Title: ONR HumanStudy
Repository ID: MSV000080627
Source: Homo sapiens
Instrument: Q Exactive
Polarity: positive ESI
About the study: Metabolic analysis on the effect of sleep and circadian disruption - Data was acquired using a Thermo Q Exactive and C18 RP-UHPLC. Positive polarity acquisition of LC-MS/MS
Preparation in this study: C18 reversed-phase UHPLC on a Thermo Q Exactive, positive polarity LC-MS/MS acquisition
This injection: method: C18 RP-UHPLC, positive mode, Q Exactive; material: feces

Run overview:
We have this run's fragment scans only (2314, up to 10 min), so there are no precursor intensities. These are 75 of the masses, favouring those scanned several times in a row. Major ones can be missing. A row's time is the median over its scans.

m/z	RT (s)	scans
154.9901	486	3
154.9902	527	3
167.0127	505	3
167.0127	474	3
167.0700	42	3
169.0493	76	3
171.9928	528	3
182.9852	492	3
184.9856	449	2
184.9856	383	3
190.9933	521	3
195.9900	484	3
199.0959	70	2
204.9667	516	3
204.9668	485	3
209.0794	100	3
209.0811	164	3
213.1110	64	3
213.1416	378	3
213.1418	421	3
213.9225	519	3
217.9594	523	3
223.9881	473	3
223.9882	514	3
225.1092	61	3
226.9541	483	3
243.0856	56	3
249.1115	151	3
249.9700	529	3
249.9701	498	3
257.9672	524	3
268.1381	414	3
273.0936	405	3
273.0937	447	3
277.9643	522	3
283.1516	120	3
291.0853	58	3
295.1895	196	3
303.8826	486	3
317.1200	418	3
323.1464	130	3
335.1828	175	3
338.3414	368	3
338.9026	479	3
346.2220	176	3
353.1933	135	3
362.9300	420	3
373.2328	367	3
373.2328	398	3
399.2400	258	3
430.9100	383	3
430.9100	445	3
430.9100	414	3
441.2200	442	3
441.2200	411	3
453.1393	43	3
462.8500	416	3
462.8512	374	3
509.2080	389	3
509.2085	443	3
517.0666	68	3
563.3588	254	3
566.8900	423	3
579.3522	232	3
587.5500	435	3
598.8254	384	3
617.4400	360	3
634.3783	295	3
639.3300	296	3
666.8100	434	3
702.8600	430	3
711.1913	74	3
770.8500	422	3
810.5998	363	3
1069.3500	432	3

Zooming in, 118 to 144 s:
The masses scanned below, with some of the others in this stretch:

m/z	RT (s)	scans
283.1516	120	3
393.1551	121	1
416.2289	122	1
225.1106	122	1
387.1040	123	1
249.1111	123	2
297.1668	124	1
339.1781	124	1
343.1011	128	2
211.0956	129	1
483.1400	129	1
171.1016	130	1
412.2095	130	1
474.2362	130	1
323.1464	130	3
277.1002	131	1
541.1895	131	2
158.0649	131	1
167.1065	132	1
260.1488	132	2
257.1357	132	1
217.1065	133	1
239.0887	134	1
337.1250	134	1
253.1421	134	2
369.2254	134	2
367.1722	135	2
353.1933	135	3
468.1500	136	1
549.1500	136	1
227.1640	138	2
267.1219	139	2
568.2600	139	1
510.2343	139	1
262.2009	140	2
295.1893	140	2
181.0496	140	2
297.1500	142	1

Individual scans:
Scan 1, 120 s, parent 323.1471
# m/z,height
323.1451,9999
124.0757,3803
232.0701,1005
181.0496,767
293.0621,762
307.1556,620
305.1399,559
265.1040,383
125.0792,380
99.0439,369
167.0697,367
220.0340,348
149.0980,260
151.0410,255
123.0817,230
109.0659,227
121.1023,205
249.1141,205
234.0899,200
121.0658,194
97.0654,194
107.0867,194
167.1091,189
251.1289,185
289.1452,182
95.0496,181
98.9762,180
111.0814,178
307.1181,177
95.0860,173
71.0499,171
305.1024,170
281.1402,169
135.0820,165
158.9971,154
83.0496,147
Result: Tentative composition C15H24NaO6+.

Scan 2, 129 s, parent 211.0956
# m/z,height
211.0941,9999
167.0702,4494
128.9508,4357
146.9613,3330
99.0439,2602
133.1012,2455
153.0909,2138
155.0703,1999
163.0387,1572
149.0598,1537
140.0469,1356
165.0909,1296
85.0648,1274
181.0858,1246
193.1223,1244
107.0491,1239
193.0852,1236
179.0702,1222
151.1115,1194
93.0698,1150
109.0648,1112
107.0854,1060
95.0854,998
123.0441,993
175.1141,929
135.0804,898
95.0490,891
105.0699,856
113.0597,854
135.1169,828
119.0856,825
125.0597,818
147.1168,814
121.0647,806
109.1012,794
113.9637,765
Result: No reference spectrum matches. Formula: undetermined. Neutral losses: H2O to 193.0852, CH2O to 181.0858, CH4O to 179.0702, CH2O2 to 165.0909. Low-mass fragments fit 135.1169 C10H15+, 133.1012 C10H13+, 119.0856 C9H11+, 109.1012 C8H13+, 107.0854 C8H11+, 105.0699 C8H9+, 95.0854 C7H11+, 93.0698 C7H9+.

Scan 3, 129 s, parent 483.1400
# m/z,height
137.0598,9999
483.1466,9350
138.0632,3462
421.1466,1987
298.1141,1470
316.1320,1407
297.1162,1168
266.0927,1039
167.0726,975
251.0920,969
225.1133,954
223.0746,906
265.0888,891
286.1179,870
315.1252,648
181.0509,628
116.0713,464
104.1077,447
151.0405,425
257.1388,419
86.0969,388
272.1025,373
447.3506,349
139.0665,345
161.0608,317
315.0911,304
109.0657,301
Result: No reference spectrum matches. Candidate ion formulas, none certain: C24H23N2O9+, score 0.10.

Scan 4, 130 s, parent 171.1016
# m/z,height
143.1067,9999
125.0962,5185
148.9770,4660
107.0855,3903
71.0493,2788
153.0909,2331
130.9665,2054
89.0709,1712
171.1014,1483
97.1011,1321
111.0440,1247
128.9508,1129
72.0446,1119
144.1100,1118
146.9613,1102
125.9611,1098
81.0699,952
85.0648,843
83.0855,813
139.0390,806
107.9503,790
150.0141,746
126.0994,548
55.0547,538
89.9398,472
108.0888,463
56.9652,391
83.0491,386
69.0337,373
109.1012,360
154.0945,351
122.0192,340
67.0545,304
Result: C9H15O3+; most likely C9H14O3 as [M+H]+. No structure assigned. Estimated probability 0.88.
Assigned peaks:
- 55.0547 = C4H7+
- 71.0493 = C4H7O+
- 81.0699 = C6H9+ (C3H6O3 lost)
- 83.0855 = C6H11+ (C3H4O3 lost)
- 85.0648 = C5H9O+ (C4H6O2 lost)
- 97.1011 = C7H13+ (C2H2O3 lost)
- 107.0855 = C8H11+ (CH2O2 + H2O lost)
- 111.0440 = C6H7O2+ (C3H8O lost)
- 143.1067 = C8H15O2+ (CO lost)
- 153.0909 = C9H13O2+ (H2O lost)
- 171.1014 = precursor

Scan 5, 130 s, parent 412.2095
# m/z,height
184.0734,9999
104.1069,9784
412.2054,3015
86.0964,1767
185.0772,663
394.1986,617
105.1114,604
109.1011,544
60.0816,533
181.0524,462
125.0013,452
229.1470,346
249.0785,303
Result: Tentatively the lipid LPC 9:1;O (C17H34NO8P, [M+H]+). Estimated probability 0.74.
Assigned peaks:
- 60.0816 = C3H10N+
- 86.0964 = C5H12N+
- 104.1069 = C5H14NO+
- 109.1011 = C8H13+
- 184.0734 = C5H15NO4P+
- 394.1986 = C17H33NO7P+ (H2O lost)
- 412.2054 = precursor

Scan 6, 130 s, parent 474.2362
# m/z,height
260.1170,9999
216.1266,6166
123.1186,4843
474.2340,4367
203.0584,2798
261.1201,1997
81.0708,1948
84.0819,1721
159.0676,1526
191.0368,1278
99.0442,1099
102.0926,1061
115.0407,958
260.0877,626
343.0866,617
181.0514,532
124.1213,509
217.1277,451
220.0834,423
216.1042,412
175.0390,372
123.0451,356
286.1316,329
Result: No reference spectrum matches. Formula: undetermined. Low-mass fragments fit 84.0819 C5H10N+, 81.0708 C6H9+.

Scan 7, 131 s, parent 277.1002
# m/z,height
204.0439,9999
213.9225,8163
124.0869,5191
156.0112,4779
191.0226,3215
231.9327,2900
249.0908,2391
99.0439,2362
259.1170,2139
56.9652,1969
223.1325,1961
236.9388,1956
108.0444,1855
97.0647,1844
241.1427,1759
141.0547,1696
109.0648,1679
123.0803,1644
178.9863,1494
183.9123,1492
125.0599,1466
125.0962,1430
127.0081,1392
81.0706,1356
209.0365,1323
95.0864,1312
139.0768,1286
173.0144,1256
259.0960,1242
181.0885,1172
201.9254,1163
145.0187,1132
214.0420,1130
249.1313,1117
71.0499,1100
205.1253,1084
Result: Likely metal adduct ion. Estimated probability 0.50.

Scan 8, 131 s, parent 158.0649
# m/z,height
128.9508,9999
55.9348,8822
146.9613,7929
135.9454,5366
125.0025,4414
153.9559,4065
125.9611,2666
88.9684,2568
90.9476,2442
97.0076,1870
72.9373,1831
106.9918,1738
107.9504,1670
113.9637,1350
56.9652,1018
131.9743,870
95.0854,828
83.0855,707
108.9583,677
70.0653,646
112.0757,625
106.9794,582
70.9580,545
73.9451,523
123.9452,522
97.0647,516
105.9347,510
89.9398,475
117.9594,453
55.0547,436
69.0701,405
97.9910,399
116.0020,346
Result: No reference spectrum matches. Formula: undetermined. Low-mass fragments fit 95.0854 C7H11+, 83.0855 C6H11+, 70.0653 C4H8N+.

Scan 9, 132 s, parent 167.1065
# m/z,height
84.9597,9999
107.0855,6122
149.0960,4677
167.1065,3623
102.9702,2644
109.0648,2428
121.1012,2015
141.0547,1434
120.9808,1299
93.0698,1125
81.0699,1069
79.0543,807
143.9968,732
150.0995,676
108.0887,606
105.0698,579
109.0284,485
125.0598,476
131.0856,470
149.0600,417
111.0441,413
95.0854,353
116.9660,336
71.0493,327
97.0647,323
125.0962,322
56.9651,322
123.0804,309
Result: Ion formula C10H15O2+; adduct and structure open. Estimated probability 1.00.
Assigned peaks:
- 79.0543 = C6H7+ (C4H8O2 lost)
- 81.0699 = C6H9+ (C4H6O2 lost)
- 93.0698 = C7H9+ (C3H6O2 lost)
- 105.0698 = C8H9+ (C2H6O2 lost)
- 107.0855 = C8H11+ (C2H4O2 lost)
- 109.0284 = C6H5O2+ (C4H10 lost)
- 109.0648 = C7H9O+ (C3H6O lost)
- 111.0441 = C6H7O2+ (C4H8 lost)
- 121.1012 = C9H13+ (CH2O2 lost)
- 125.0598 = C7H9O2+ (C3H6 lost)
- 131.0856 = C10H11+ (2 H2O lost)
- 149.0960 = C10H13O+ (H2O lost)
- 167.1065 = precursor

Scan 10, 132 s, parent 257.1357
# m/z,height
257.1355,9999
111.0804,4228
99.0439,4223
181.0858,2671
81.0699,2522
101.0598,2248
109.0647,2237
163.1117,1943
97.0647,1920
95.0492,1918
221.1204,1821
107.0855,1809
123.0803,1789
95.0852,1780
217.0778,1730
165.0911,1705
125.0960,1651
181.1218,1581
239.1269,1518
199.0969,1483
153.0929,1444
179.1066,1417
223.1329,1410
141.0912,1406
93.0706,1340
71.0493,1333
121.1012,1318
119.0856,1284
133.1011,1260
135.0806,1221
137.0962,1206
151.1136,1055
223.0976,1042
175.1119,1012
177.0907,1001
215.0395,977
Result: C11H22NaO5+; most likely C11H22O5 as [M+Na]+. No structure assigned. This ion alone may not settle the call. Estimated probability 0.85.
Assigned peaks:
- 71.0493 = C4H7O+
- 81.0699 = C6H9+
- 93.0706 = C7H9+
- 95.0492 = C6H7O+
- 95.0852 = C7H11+
- 97.0647 = C6H9O+
- 99.0439 = C5H7O2+
- 101.0598 = C5H9O2+
- 107.0855 = C8H11+
- 109.0647 = C7H9O+
- 111.0804 = C7H11O+
- 119.0856 = C9H11+
- 121.1012 = C9H13+
- 133.1011 = C10H13+
- 137.0962 = C9H13O+
- 141.0912 = C8H13O2+
- 163.1117 = C11H15O+
- 165.0911 = C10H13O2+
- 179.1066 = C11H15O2+
- 181.1218 = C11H17O2+
- 239.1269 = C11H20NaO4+ (H2O lost)
- 257.1355 = precursor

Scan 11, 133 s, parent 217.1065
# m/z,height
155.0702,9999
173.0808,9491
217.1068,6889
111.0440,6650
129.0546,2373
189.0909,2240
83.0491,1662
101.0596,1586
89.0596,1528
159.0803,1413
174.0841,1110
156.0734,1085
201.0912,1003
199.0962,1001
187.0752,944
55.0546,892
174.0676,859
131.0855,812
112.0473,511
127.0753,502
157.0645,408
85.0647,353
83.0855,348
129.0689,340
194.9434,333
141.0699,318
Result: Tentatively Lactone G (AA-DEG), O=C1CCCCC(=O)OCCOCCO1 (C10H16O5, [M+H]+). Estimated probability 0.61.
Possible structures for C10H16O5 [M+H]+ (probability):
- Lactone G (AA-DEG), O=C1CCCCC(=O)OCCOCCO1: 0.61
- not listed: 0.39
Assigned peaks:
- 55.0546 = C4H7+
- 83.0491 = C5H7O+
- 89.0596 = C4H9O2+
- 101.0596 = C5H9O2+
- 111.0440 = C6H7O2+
- 127.0753 = C7H11O2+ (C3H6O3 lost)
- 129.0546 = C6H9O3+ (C4H8O2 lost)
- 155.0702 = C8H11O3+ (C2H6O2 lost)
- 173.0808 = C8H13O4+ (C2H4O lost)
- 199.0962 = C10H15O4+ (H2O lost)
- 217.1068 = precursor

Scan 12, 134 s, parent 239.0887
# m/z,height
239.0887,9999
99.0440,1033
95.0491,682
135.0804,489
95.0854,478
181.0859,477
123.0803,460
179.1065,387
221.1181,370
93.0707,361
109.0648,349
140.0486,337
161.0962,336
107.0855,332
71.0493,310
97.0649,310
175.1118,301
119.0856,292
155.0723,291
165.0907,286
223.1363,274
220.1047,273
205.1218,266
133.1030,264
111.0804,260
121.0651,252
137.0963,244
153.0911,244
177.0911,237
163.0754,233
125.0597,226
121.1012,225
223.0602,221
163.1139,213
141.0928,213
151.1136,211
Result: Elutes with scan 11, and the two masses fit one molecule, C10H16O5, as [M+H]+ there and [M+Na]+ here. That would make the ion C10H16NaO5+.
Assigned peaks:
- 71.0493 = C4H7O+
- 93.0707 = C7H9+
- 95.0491 = C6H7O+
- 95.0854 = C7H11+
- 97.0649 = C6H9O+
- 99.0440 = C5H7O2+
- 107.0855 = C8H11+
- 109.0648 = C7H9O+
- 111.0804 = C7H11O+
- 119.0856 = C9H11+
- 121.0651 = C8H9O+
- 121.1012 = C9H13+
- 125.0597 = C7H9O2+
- 137.0963 = C9H13O+
- 153.0911 = C9H13O2+ (CH3NaO3 lost)
- 163.0754 = C10H11O2+
- 165.0907 = C10H13O2+
- 181.0859 = C10H13O3+
- 239.0887 = precursor

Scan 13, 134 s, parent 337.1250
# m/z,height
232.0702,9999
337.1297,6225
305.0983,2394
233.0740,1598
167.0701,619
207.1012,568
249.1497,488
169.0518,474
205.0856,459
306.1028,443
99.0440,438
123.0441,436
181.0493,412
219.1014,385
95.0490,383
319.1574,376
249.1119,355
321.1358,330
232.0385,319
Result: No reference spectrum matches. Formula: undetermined. Neutral losses: CH4O to 305.0983.

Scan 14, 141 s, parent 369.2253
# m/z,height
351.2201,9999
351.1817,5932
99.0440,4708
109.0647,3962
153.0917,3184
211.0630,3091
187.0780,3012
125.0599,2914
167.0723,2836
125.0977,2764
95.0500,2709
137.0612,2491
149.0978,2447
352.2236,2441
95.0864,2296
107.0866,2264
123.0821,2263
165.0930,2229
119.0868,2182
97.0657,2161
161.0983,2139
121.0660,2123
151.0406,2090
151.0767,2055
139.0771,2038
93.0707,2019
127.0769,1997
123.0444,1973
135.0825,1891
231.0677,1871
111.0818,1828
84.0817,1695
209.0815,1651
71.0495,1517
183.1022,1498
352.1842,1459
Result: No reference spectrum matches. Formula: undetermined. Low-mass fragments fit 107.0866 C8H11+, 97.0657 C6H9O+, 95.0864 C7H11+, 95.0500 C6H7O+, 93.0707 C7H9+, 84.0817 C5H10N+.

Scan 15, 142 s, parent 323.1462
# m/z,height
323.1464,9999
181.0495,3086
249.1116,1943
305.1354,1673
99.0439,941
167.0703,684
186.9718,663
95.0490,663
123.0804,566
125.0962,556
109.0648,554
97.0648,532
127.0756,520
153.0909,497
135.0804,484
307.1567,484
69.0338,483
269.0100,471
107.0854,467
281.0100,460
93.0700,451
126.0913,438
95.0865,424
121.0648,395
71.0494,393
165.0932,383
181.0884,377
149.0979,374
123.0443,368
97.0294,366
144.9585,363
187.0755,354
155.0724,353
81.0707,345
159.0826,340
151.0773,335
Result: Tentative composition C15H24NaO6+. Estimated probability 0.82.
Assigned peaks:
- 69.0338 = C4H5O+
- 71.0494 = C4H7O+
- 81.0707 = C6H9+
- 93.0700 = C7H9+
- 95.0490 = C6H7O+
- 95.0865 = C7H11+
- 97.0294 = C5H5O2+
- 97.0648 = C6H9O+
- 99.0439 = C5H7O2+
- 107.0854 = C8H11+
- 109.0648 = C7H9O+
- 121.0648 = C8H9O+
- 123.0443 = C7H7O2+
- 127.0756 = C7H11O2+
- 153.0909 = C9H13O2+
- 167.0703 = C9H11O3+
- 181.0495 = C9H9O4+
- 187.0755 = C12H11O2+
- 249.1116 = C14H17O4+
- 305.1354 = C15H22NaO5+ (H2O lost)
- 323.1464 = precursor

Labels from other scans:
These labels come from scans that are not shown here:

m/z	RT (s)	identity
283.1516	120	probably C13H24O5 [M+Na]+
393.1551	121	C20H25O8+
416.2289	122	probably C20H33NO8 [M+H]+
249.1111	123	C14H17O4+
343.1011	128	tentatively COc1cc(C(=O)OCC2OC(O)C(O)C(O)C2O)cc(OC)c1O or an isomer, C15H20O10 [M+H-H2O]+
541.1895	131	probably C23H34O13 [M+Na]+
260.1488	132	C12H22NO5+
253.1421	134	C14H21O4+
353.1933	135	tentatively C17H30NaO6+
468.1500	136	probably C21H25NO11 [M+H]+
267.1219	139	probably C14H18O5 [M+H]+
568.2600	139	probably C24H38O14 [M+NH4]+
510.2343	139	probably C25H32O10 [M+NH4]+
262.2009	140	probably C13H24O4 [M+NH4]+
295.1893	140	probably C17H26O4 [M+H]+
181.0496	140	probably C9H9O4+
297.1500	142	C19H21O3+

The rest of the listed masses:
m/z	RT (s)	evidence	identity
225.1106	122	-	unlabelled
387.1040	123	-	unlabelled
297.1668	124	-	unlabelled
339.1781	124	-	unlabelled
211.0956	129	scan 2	unlabelled
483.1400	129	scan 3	unlabelled
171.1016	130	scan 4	probably C9H14O3 [M+H]+
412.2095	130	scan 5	tentatively LPC 9:1;O, C17H34NO8P [M+H]+
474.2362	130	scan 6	unlabelled
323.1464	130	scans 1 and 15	tentatively C15H24NaO6+
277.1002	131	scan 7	probably a metal adduct ion
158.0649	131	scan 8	unlabelled
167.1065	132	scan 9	C10H15O2+
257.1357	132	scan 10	probably C11H22O5 [M+Na]+
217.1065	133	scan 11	tentatively Lactone G (AA-DEG), C10H16O5 [M+H]+, usually a lab contaminant
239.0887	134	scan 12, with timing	probably [M+Na]+ of the molecule that gives 217.1065 (tentatively Lactone G (AA-DEG)), usually a lab contaminant
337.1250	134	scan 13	unlabelled
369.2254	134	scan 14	unlabelled
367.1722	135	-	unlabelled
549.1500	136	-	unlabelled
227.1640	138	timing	probably [M+H-H2O]+ of the molecule that gives 262.2009 (C13H24O4)

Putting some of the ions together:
- At 133 s, 2 masses probably come from one molecule, tentatively Lactone G (AA-DEG) (C10H16O5), usually a lab contaminant: 217.1065 [M+H]+ and 239.0887 [M+Na]+.
- At 140 s, 2 masses probably come from one molecule, C13H24O4: 262.2009 [M+NH4]+ and 227.1640 [M+H-H2O]+.